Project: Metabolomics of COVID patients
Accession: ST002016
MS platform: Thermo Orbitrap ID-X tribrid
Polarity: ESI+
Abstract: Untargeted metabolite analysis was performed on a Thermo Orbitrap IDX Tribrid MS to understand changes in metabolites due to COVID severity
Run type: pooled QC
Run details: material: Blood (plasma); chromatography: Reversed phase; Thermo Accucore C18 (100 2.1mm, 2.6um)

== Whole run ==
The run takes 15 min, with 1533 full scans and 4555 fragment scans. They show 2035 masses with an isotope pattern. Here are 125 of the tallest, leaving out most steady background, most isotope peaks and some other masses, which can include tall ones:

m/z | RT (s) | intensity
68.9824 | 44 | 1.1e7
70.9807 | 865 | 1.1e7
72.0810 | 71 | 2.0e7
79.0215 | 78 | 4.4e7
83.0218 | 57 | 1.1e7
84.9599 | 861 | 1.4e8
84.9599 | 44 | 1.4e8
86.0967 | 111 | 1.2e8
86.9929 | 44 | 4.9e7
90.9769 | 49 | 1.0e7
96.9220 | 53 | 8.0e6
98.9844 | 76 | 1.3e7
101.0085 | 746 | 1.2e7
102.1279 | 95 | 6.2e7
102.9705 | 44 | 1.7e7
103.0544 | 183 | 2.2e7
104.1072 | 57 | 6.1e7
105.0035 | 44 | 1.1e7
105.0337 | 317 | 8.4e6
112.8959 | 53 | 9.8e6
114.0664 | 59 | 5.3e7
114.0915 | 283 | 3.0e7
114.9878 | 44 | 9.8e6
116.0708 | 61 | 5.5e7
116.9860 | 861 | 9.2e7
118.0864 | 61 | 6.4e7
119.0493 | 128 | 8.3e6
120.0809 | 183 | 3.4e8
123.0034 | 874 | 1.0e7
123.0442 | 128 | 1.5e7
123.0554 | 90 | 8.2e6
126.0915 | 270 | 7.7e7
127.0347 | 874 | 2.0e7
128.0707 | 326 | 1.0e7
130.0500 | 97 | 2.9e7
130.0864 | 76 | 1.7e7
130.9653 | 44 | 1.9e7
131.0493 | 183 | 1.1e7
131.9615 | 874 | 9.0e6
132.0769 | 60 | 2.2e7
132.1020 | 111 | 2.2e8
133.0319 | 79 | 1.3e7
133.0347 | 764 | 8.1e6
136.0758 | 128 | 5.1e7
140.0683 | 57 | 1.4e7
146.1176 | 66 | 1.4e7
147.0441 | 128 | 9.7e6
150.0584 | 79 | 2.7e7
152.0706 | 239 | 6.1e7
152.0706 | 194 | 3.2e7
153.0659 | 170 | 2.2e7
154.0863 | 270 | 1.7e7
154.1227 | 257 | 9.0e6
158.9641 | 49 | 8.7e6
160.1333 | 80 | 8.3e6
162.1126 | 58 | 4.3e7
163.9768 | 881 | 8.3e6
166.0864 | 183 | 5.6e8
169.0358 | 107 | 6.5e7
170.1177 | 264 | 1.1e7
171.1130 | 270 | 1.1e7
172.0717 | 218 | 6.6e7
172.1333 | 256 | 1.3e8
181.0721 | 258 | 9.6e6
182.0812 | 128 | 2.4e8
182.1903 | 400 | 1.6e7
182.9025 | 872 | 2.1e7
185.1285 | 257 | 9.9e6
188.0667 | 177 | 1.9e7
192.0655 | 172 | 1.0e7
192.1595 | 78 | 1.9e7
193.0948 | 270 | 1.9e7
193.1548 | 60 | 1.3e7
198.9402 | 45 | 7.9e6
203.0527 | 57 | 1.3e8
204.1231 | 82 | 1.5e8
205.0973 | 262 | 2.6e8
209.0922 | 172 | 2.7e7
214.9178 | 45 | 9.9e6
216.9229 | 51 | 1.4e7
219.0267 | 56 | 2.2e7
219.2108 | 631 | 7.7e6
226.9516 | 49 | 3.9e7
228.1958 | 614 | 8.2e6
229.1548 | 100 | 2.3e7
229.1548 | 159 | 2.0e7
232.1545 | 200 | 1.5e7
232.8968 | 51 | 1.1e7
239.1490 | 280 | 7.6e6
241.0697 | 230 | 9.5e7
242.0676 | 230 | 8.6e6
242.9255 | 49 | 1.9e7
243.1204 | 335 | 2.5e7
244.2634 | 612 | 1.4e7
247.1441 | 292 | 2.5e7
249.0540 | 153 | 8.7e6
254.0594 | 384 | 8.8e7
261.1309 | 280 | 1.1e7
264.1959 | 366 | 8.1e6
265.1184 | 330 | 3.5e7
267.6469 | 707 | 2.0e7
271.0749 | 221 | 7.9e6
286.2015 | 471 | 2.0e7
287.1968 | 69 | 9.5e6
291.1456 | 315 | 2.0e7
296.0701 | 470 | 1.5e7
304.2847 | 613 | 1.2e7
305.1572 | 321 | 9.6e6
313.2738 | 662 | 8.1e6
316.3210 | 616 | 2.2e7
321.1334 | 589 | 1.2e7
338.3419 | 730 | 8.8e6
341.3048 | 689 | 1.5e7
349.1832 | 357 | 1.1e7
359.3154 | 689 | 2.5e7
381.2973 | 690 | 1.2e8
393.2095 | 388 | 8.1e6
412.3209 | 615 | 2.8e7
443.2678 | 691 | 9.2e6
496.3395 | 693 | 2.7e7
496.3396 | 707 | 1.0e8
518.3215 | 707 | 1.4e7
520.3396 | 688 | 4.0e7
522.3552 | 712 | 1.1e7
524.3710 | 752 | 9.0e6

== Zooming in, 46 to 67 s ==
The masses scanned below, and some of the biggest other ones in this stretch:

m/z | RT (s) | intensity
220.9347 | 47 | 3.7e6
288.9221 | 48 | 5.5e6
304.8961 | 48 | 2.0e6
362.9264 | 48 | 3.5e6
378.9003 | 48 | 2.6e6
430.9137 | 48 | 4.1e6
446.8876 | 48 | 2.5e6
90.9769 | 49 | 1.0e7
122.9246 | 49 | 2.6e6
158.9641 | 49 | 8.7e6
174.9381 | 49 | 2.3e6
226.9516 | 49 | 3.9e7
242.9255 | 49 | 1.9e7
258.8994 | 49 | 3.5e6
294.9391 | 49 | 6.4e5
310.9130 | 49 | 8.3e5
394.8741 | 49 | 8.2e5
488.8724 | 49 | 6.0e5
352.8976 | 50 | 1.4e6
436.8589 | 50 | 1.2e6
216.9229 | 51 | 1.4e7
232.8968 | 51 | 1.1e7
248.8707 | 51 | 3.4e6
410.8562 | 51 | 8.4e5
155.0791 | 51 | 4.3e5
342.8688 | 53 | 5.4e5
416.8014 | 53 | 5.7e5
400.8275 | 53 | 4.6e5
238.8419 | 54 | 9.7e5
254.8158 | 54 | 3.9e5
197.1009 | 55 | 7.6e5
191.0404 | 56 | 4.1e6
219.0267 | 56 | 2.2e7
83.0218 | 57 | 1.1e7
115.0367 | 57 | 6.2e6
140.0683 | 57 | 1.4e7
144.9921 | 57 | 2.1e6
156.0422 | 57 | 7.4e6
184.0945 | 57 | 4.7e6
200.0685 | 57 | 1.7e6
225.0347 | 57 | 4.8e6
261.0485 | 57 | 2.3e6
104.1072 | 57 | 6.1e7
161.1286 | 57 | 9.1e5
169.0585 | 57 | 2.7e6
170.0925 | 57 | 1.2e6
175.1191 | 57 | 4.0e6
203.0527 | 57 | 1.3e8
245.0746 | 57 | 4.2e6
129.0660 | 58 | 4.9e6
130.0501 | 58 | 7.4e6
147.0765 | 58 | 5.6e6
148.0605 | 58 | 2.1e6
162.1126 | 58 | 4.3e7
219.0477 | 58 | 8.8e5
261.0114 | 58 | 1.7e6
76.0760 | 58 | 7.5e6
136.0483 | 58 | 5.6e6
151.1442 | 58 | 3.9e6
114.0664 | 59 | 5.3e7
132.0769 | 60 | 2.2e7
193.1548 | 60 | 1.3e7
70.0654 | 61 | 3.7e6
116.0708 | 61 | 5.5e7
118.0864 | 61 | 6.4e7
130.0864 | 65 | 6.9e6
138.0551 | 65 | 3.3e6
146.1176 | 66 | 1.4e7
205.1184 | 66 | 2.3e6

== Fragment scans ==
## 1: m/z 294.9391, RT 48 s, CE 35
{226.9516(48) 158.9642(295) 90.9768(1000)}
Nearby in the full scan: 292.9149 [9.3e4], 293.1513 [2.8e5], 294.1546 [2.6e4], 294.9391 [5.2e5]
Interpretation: Likely salt cluster ion.

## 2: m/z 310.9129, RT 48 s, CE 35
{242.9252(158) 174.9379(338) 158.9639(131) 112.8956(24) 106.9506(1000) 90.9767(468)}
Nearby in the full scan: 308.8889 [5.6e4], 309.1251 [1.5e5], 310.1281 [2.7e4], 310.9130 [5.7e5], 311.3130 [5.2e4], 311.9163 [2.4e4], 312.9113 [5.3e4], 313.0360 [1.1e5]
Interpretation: Likely inorganic or metal-containing ion.

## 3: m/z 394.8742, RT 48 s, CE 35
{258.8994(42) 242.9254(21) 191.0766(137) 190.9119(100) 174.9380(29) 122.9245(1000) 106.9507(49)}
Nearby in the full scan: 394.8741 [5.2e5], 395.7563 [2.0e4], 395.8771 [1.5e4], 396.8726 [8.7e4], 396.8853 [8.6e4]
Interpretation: Likely inorganic or metal-containing ion.

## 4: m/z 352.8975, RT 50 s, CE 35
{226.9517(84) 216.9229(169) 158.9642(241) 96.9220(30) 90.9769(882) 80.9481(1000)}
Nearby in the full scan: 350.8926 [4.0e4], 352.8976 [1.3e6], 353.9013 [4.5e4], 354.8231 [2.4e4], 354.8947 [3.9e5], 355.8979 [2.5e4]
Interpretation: Likely inorganic or metal-containing ion.

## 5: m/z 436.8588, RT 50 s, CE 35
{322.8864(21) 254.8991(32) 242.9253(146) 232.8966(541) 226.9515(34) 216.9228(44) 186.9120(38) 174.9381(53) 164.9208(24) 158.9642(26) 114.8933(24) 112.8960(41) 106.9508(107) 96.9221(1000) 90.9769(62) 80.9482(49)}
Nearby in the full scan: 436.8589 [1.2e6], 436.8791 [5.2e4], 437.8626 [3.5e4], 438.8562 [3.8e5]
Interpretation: Likely inorganic or metal-containing ion.

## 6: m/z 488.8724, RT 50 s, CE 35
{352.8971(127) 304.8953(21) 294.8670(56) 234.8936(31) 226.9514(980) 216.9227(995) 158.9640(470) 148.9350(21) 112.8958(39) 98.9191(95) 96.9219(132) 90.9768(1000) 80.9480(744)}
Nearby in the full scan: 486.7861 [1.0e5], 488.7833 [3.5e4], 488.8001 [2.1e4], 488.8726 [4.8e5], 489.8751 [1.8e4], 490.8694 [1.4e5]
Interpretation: Likely inorganic or metal-containing ion.

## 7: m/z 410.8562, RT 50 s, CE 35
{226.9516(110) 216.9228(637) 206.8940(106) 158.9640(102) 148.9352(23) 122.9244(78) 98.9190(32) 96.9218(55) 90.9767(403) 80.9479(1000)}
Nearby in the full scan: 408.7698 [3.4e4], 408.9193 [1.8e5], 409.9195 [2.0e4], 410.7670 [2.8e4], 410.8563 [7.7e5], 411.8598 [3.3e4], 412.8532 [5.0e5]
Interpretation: Likely inorganic or metal-containing ion.

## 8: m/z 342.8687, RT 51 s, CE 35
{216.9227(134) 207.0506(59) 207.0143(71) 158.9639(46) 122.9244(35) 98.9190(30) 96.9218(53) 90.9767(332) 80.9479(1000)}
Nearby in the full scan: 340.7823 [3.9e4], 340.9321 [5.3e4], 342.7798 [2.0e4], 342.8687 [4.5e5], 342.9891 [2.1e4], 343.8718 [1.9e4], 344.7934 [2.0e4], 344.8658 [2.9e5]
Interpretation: Likely inorganic or metal-containing ion.

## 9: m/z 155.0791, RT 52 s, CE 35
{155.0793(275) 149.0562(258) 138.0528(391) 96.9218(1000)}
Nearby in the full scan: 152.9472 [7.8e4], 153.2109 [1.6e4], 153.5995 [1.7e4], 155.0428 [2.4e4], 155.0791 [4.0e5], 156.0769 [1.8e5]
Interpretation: Ion formula probably C5H12N2NaO2+. Much of the strong signal is not assigned to this ion.

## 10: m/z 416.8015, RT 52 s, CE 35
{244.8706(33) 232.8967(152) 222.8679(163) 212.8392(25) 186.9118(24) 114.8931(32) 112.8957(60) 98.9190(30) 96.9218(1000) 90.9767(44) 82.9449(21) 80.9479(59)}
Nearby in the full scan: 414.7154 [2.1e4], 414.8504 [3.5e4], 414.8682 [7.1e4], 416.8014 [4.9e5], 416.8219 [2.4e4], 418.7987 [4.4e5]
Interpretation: Likely inorganic or metal-containing ion.

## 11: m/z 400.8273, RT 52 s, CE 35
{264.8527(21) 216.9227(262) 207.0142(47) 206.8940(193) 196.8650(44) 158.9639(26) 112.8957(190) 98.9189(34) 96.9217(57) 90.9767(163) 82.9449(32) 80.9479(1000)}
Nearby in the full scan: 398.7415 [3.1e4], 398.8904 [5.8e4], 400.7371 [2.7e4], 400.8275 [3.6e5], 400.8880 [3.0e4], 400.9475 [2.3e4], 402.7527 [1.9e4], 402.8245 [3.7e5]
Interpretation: Likely inorganic or metal-containing ion.

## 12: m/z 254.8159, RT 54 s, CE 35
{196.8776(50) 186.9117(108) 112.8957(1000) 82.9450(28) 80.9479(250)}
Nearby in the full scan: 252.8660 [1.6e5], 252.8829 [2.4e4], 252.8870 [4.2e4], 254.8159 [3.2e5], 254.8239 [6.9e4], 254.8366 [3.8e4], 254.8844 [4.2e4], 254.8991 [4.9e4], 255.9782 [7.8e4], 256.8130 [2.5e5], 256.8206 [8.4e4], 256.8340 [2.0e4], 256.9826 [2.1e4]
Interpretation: Likely inorganic or metal-containing ion.

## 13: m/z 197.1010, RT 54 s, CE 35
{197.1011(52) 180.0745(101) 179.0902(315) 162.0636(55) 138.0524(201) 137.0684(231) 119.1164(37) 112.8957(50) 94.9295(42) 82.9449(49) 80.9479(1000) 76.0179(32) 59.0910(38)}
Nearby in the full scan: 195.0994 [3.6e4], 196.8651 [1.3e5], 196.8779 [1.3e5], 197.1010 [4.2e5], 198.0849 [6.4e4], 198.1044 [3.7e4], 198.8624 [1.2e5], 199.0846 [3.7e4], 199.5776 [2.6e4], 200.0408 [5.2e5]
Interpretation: Ion formula C6H14N4NaO2+; adduct and structure open. Much of the strong signal is not assigned to this ion.

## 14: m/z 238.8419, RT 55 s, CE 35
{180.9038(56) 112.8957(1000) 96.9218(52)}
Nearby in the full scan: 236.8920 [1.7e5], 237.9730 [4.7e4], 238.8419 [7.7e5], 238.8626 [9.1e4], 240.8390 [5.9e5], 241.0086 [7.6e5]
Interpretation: Likely inorganic or metal-containing ion.

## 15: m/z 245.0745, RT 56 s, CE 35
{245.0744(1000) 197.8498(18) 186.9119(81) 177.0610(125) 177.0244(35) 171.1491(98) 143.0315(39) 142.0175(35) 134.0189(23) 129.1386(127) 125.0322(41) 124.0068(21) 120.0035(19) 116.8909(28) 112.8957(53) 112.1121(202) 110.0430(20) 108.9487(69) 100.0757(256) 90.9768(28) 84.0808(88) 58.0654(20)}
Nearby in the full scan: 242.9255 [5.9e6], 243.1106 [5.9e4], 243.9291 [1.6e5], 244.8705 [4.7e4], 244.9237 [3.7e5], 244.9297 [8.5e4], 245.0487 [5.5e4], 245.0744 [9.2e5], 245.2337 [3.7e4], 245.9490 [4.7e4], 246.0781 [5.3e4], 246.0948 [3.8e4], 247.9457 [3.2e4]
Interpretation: Ion formula probably C7H14N2NaO6+. A better scan would help confirm this.
Peak assignments:
245.0744 C7H14N2NaO6+ (precursor)
143.0315 C4H8NaO4+
125.0322 C3H6N2NaO2+
100.0757 C5H10NO+
84.0808 C5H10N+
58.0654 C3H8N+
Possible structures for C7H14N2O6 [M+Na]+ (probability):
Antibiotic SF 1933, NC(=O)NC(C=O)C(O)C(O)C(O)CO (0.24)
CN(N=O)C1OC(CO)C(O)C(O)C1O (0.07)
NC(=O)NC1OC(CO)C(O)C(O)C1O (0.04)
other (0.65)

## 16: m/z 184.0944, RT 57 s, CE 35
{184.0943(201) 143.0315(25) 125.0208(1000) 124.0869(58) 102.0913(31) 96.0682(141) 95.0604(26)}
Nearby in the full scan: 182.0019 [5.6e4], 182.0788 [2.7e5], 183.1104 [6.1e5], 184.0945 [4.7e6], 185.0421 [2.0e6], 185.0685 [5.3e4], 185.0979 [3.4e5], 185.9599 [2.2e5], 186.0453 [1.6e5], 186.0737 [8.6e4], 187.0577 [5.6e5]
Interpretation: Ion formula C7H15NNaO3+; adduct and structure open.
Peak assignments:
184.0943 C7H15NNaO3+ (precursor)
125.0208 C4H6NaO3+ (loss of C3H9N)
Possible structures for C7H16NO3 [M+Na]+ (probability):
Carnitine, C[N+](C)(C)CC(O)CC(=O)O (0.24)
other (0.76)

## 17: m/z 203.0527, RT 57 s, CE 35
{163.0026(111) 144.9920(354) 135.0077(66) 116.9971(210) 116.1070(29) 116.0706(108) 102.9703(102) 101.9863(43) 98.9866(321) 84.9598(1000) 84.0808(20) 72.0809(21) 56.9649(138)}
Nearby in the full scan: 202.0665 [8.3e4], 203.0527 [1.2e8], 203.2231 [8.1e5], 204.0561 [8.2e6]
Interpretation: Reads as calcium adduct ion (CaC6H15N2OS+).

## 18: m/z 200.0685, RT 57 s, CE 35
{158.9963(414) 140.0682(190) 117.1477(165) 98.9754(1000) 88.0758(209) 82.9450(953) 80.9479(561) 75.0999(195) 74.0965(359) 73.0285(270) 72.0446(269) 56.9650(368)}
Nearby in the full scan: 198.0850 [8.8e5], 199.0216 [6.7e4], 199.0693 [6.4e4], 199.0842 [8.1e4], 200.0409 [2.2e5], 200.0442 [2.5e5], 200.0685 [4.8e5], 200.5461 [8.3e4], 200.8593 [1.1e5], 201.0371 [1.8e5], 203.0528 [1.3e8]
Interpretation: Comes out with scan 16, and the two masses fit one molecule, C7H15NO3, as [M+Na]+ there and [M+K]+ here. That would make the ion C7H15KNO3+.

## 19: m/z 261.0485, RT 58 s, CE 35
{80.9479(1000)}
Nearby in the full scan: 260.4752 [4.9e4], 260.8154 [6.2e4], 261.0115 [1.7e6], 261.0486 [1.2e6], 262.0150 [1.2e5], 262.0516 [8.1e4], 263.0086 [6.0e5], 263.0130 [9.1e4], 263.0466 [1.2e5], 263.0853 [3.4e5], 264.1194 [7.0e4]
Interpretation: Likely inorganic or metal-containing ion. The spectrum may be mixed.

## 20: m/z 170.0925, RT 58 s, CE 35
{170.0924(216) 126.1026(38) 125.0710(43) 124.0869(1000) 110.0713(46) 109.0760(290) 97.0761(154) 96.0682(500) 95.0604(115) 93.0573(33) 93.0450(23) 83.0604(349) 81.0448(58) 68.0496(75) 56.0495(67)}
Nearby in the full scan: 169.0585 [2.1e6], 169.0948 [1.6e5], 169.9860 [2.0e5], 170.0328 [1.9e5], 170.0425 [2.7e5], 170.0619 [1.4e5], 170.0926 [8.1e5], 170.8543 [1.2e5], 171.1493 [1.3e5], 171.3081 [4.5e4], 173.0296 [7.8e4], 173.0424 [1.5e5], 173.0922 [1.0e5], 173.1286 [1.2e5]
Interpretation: [M+H]+ of C7H11N3O2, probably 1-Methyl-L-histidine, Cn1cnc(CC(N)C(=O)O)c1. Class: Carboxylic acids and derivatives.
Peak assignments:
170.0924 C7H12N3O2+ (precursor)
125.0710 C6H9N2O+ (loss of CH3NO)
124.0869 C6H10N3+ (loss of CH2O2)
110.0713 C5H8N3+ histidine immonium
109.0760 C6H9N2+ (loss of CH3NO2)
97.0761 C5H9N2+ from *Cc1cn(C)cn1
95.0604 C5H7N2+ from *Cc1cn(C)cn1
83.0604 C4H7N2+ from *c1cn(C)cn1
81.0448 C4H5N2+ from *c1cn(C)cn1
68.0496 C4H6N+
56.0495 C3H6N+
Possible structures for C7H11N3O2 [M+H]+ (probability):
1-Methyl-L-histidine, Cn1cnc(CC(N)C(=O)O)c1 (0.88)
other (0.12)

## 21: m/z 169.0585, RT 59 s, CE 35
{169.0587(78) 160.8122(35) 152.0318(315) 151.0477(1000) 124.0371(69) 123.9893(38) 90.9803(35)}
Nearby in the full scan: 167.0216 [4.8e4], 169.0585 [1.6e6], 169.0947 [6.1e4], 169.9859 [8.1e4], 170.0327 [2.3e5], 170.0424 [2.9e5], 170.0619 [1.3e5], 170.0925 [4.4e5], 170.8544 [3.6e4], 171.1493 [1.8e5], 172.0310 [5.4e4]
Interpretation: Best structure, with high confidence: Glutamine, NC(=O)CCC(N)C(=O)O (C5H10N2O3, [M+Na]+).
Peak assignments:
169.0587 C5H10N2NaO3+ (precursor)
152.0318 C5H7NNaO3+ (loss of NH3)
151.0477 C5H8N2NaO2+ (loss of H2O)
124.0371 C4H7NNaO2+ (loss of CH3NO)
Possible structures for C5H10N2O3 [M+Na]+ (probability):
Glutamine, NC(=O)CCC(N)C(=O)O (0.94)
other (0.06)

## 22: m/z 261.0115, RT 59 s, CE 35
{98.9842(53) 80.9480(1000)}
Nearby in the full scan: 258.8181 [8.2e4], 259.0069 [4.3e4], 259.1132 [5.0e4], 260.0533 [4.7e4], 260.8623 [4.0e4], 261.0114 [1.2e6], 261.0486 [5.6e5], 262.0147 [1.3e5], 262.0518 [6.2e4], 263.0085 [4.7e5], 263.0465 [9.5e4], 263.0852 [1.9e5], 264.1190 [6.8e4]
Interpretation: Likely inorganic or metal-containing ion.

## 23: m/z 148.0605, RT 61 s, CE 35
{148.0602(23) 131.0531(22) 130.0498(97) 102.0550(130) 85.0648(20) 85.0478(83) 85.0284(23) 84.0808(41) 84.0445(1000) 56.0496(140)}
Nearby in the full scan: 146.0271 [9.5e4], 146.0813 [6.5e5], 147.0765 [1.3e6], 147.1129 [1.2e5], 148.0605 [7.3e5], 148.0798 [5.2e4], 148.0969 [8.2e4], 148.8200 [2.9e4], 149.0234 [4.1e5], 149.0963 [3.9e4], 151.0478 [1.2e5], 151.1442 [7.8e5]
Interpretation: C5H9NO4, seen as [M+H]+. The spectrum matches glutamic acid, C(=O)(O)C(N)CCC(=O)O (MSI level 2).
Peak assignments:
148.0602 C5H10NO4+ (precursor)
130.0498 C5H8NO3+ (loss of H2O)
102.0550 C4H8NO2+ (loss of CH2O2)
85.0284 C4H5O2+ (loss of CH5NO2)
84.0445 C4H6NO+ (loss of CH2O2 + H2O)
56.0496 C3H6N+ (loss of C2H4O4)

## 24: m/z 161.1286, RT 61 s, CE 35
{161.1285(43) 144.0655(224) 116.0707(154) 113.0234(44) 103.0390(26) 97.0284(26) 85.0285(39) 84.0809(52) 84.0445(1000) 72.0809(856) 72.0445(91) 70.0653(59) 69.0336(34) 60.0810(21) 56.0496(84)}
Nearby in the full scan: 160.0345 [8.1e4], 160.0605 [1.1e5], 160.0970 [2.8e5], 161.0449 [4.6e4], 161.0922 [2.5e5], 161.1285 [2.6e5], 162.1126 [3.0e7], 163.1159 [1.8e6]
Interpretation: Ion formula C7H17N2O2+; adduct and structure open.
Peak assignments:
161.1285 C7H17N2O2+ (precursor)
116.0707 C5H10NO2+ (loss of C2H7N)
84.0809 C5H10N+ (loss of C2H7NO2)
84.0445 C4H6NO+
72.0809 C4H10N+ (loss of C3H7NO2)
72.0445 C3H6NO+ (loss of C4H11NO)
70.0653 C4H8N+ (loss of C3H9NO2)
56.0496 C3H6N+

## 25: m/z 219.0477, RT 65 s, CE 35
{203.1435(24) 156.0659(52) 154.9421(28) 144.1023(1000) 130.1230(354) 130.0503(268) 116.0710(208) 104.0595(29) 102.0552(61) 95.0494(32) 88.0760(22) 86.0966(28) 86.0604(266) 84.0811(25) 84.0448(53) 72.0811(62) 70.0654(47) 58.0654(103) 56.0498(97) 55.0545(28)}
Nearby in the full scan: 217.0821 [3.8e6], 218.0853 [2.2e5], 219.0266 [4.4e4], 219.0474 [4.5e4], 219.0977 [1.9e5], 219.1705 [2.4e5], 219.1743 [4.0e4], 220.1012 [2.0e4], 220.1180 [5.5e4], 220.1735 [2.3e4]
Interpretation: Fragments with one fitting formula: 84.0448 C4H6NO+, 56.0498 C3H6N+. The spectrum may be mixed.

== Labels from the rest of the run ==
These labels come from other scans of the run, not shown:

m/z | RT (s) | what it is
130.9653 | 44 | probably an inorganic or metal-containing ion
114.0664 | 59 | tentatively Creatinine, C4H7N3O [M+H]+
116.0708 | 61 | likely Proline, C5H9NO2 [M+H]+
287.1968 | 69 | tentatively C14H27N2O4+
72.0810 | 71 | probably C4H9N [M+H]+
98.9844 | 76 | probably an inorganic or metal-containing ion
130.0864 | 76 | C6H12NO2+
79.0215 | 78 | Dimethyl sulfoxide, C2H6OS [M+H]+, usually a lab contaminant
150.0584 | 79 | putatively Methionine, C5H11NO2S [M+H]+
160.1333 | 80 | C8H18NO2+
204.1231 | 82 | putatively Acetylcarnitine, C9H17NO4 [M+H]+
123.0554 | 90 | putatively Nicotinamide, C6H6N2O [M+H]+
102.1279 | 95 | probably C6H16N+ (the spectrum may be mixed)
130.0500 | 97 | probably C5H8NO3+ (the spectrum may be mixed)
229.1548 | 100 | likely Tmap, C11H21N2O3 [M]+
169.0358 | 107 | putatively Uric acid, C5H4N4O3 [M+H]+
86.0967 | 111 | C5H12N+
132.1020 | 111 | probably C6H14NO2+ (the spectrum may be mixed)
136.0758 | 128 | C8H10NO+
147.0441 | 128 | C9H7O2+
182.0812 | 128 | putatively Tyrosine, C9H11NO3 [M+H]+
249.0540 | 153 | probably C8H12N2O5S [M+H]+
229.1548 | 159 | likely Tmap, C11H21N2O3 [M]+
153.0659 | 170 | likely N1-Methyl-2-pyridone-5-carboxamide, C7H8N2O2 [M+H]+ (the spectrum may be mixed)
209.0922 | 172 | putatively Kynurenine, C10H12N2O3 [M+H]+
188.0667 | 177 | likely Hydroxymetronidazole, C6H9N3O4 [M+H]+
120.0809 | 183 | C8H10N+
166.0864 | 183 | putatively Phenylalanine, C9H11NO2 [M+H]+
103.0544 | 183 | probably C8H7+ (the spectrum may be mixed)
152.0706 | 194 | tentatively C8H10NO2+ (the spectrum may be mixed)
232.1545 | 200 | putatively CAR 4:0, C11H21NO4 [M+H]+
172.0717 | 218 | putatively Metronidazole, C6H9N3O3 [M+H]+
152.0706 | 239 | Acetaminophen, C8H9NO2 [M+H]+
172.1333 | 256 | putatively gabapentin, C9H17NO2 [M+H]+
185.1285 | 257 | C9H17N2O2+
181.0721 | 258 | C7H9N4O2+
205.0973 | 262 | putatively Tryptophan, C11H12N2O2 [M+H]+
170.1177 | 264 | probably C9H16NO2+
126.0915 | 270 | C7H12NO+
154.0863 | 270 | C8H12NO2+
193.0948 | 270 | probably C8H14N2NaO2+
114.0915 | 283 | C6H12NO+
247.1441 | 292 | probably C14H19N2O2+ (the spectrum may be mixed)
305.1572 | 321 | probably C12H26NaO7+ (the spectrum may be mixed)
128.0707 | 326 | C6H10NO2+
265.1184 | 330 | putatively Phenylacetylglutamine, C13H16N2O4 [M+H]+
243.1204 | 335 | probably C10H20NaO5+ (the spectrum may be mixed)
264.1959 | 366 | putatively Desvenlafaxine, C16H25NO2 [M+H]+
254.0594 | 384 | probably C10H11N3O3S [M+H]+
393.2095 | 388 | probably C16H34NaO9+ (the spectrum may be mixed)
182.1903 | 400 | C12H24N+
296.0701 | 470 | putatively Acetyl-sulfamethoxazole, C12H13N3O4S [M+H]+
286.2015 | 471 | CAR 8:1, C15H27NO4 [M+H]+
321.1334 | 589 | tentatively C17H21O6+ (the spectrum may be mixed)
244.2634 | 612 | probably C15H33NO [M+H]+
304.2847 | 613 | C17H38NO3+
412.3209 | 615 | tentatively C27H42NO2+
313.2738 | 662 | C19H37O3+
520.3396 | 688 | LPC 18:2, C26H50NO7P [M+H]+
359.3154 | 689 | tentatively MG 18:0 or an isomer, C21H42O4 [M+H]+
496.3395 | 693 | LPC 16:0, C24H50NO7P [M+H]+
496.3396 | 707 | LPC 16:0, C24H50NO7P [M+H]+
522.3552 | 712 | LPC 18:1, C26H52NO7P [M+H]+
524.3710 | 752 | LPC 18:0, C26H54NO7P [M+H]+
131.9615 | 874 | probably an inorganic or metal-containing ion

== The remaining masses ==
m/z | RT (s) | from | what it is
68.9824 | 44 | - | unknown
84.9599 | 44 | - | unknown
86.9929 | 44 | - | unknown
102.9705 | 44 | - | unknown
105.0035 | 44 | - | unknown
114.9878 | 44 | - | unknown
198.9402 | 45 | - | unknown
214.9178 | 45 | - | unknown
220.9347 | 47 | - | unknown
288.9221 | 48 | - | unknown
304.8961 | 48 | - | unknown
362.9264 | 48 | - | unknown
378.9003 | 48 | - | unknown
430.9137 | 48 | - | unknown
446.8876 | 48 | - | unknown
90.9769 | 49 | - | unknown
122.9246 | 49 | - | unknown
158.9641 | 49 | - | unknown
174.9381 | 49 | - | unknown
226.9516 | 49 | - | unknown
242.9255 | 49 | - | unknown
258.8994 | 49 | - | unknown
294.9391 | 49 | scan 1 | probably a salt cluster ion
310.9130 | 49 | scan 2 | probably an inorganic or metal-containing ion
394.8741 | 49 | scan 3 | probably an inorganic or metal-containing ion
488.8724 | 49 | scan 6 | probably an inorganic or metal-containing ion
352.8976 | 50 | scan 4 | probably an inorganic or metal-containing ion
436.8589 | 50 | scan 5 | probably an inorganic or metal-containing ion
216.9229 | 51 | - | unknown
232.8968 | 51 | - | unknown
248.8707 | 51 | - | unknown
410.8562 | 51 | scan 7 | probably an inorganic or metal-containing ion
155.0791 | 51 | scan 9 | tentatively C5H12N2NaO2+ (the spectrum may be mixed)
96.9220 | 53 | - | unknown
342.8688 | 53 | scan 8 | probably an inorganic or metal-containing ion
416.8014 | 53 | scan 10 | probably an inorganic or metal-containing ion
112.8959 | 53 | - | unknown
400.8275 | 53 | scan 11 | probably an inorganic or metal-containing ion
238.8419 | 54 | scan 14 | probably an inorganic or metal-containing ion
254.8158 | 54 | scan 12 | probably an inorganic or metal-containing ion
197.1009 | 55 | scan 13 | probably C6H14N4NaO2+ (the spectrum may be mixed)
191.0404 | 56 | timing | probably [M+2Na-H]+ of the molecule that gives 169.0585 (Glutamine)
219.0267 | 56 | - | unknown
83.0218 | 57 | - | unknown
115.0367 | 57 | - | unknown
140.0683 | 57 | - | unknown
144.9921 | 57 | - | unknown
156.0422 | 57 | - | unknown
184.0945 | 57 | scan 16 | C7H15NNaO3+, which with 162.1126 and 200.0685 fits [M+Na]+ of C7H15NO3
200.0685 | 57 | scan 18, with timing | probably [M+K]+ of the molecule that gives 184.0945 (C7H15NO3)
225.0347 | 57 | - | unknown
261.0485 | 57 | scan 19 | probably an inorganic or metal-containing ion
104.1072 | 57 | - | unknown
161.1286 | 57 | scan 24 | C7H17N2O2+
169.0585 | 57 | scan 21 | Glutamine, C5H10N2O3 [M+Na]+
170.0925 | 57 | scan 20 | likely 1-Methyl-L-histidine, C7H11N3O2 [M+H]+
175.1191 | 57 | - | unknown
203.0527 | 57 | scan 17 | probably a calcium adduct ion
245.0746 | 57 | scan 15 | tentatively C7H14N2NaO6+
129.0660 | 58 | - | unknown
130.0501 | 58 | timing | probably [M+H-H2O]+ of the molecule that gives 148.0605 (putatively glutamic acid)
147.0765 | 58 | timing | probably [M+H]+ of the molecule that gives 169.0585 (Glutamine)
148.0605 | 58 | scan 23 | putatively glutamic acid, C5H9NO4 [M+H]+
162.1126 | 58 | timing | probably [M+H]+ of the molecule that gives 184.0945 (C7H15NO3)
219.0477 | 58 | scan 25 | unknown
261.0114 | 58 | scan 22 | probably an inorganic or metal-containing ion
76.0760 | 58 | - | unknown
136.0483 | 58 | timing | probably [M+Na]+ of the molecule that gives 114.0664 (tentatively Creatinine)
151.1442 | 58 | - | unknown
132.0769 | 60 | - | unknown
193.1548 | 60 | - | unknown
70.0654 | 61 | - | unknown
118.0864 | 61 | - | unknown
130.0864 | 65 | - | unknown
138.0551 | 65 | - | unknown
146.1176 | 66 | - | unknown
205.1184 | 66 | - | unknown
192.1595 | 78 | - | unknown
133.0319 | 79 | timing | probably [M+H-NH3]+ of the molecule that gives 150.0584 (putatively Methionine)
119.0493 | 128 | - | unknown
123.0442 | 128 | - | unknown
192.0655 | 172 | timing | probably [M+H-NH3]+ of the molecule that gives 209.0922 (putatively Kynurenine)
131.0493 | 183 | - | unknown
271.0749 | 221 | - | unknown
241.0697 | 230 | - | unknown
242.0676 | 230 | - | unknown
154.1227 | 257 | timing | probably [M+H-H2O]+ of the molecule that gives 172.1333 (putatively gabapentin)
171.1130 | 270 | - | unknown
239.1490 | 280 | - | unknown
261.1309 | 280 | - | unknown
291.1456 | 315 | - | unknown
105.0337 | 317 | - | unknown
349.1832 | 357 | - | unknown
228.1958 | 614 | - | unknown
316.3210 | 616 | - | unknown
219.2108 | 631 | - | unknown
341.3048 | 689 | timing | probably [M+H-H2O]+ of the molecule that gives 359.3154 (tentatively MG 18:0 or an isomer)
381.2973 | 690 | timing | probably [M+Na]+ of the molecule that gives 359.3154 (tentatively MG 18:0 or an isomer)
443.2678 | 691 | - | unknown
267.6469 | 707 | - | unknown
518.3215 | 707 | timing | probably [M+Na]+ of the molecule that gives 496.3396 (LPC 16:0)
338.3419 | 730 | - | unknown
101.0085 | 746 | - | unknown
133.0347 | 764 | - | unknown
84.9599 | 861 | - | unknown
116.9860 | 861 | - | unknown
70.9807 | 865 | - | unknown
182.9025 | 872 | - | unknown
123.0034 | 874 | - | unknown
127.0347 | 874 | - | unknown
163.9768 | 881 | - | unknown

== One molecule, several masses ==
- At 57 s, 3 masses probably come from one molecule, C7H15NO3: 184.0945 [M+Na]+, 162.1126 [M+H]+ and 200.0685 [M+K]+.
- At 57 s, 3 masses probably come from one molecule, Glutamine (C5H10N2O3): 169.0585 [M+Na]+, 147.0765 [M+H]+ and 191.0404 [M+2Na-H]+.
- At 58 s, 2 masses probably come from one molecule, putatively glutamic acid (C5H9NO4): 148.0605 [M+H]+ and 130.0501 [M+H-H2O]+.
- At 59 s, 2 masses probably come from one molecule, tentatively Creatinine (C4H7N3O): 114.0664 [M+H]+ and 136.0483 [M+Na]+.
- At 79 s, 2 masses probably come from one molecule, putatively Methionine (C5H11NO2S): 150.0584 [M+H]+ and 133.0319 [M+H-NH3]+.
- At 172 s, 2 masses probably come from one molecule, putatively Kynurenine (C10H12N2O3): 209.0922 [M+H]+ and 192.0655 [M+H-NH3]+.
- At 256 s, 2 masses probably come from one molecule, putatively gabapentin (C9H17NO2): 172.1333 [M+H]+ and 154.1227 [M+H-H2O]+.
- At 689 s, 3 masses probably come from one molecule, tentatively MG 18:0 or an isomer (C21H42O4): 359.3154 [M+H]+, 381.2973 [M+Na]+ and 341.3048 [M+H-H2O]+.
- At 707 s, 2 masses probably come from one molecule, LPC 16:0 (C24H50NO7P): 496.3396 [M+H]+ and 518.3215 [M+Na]+.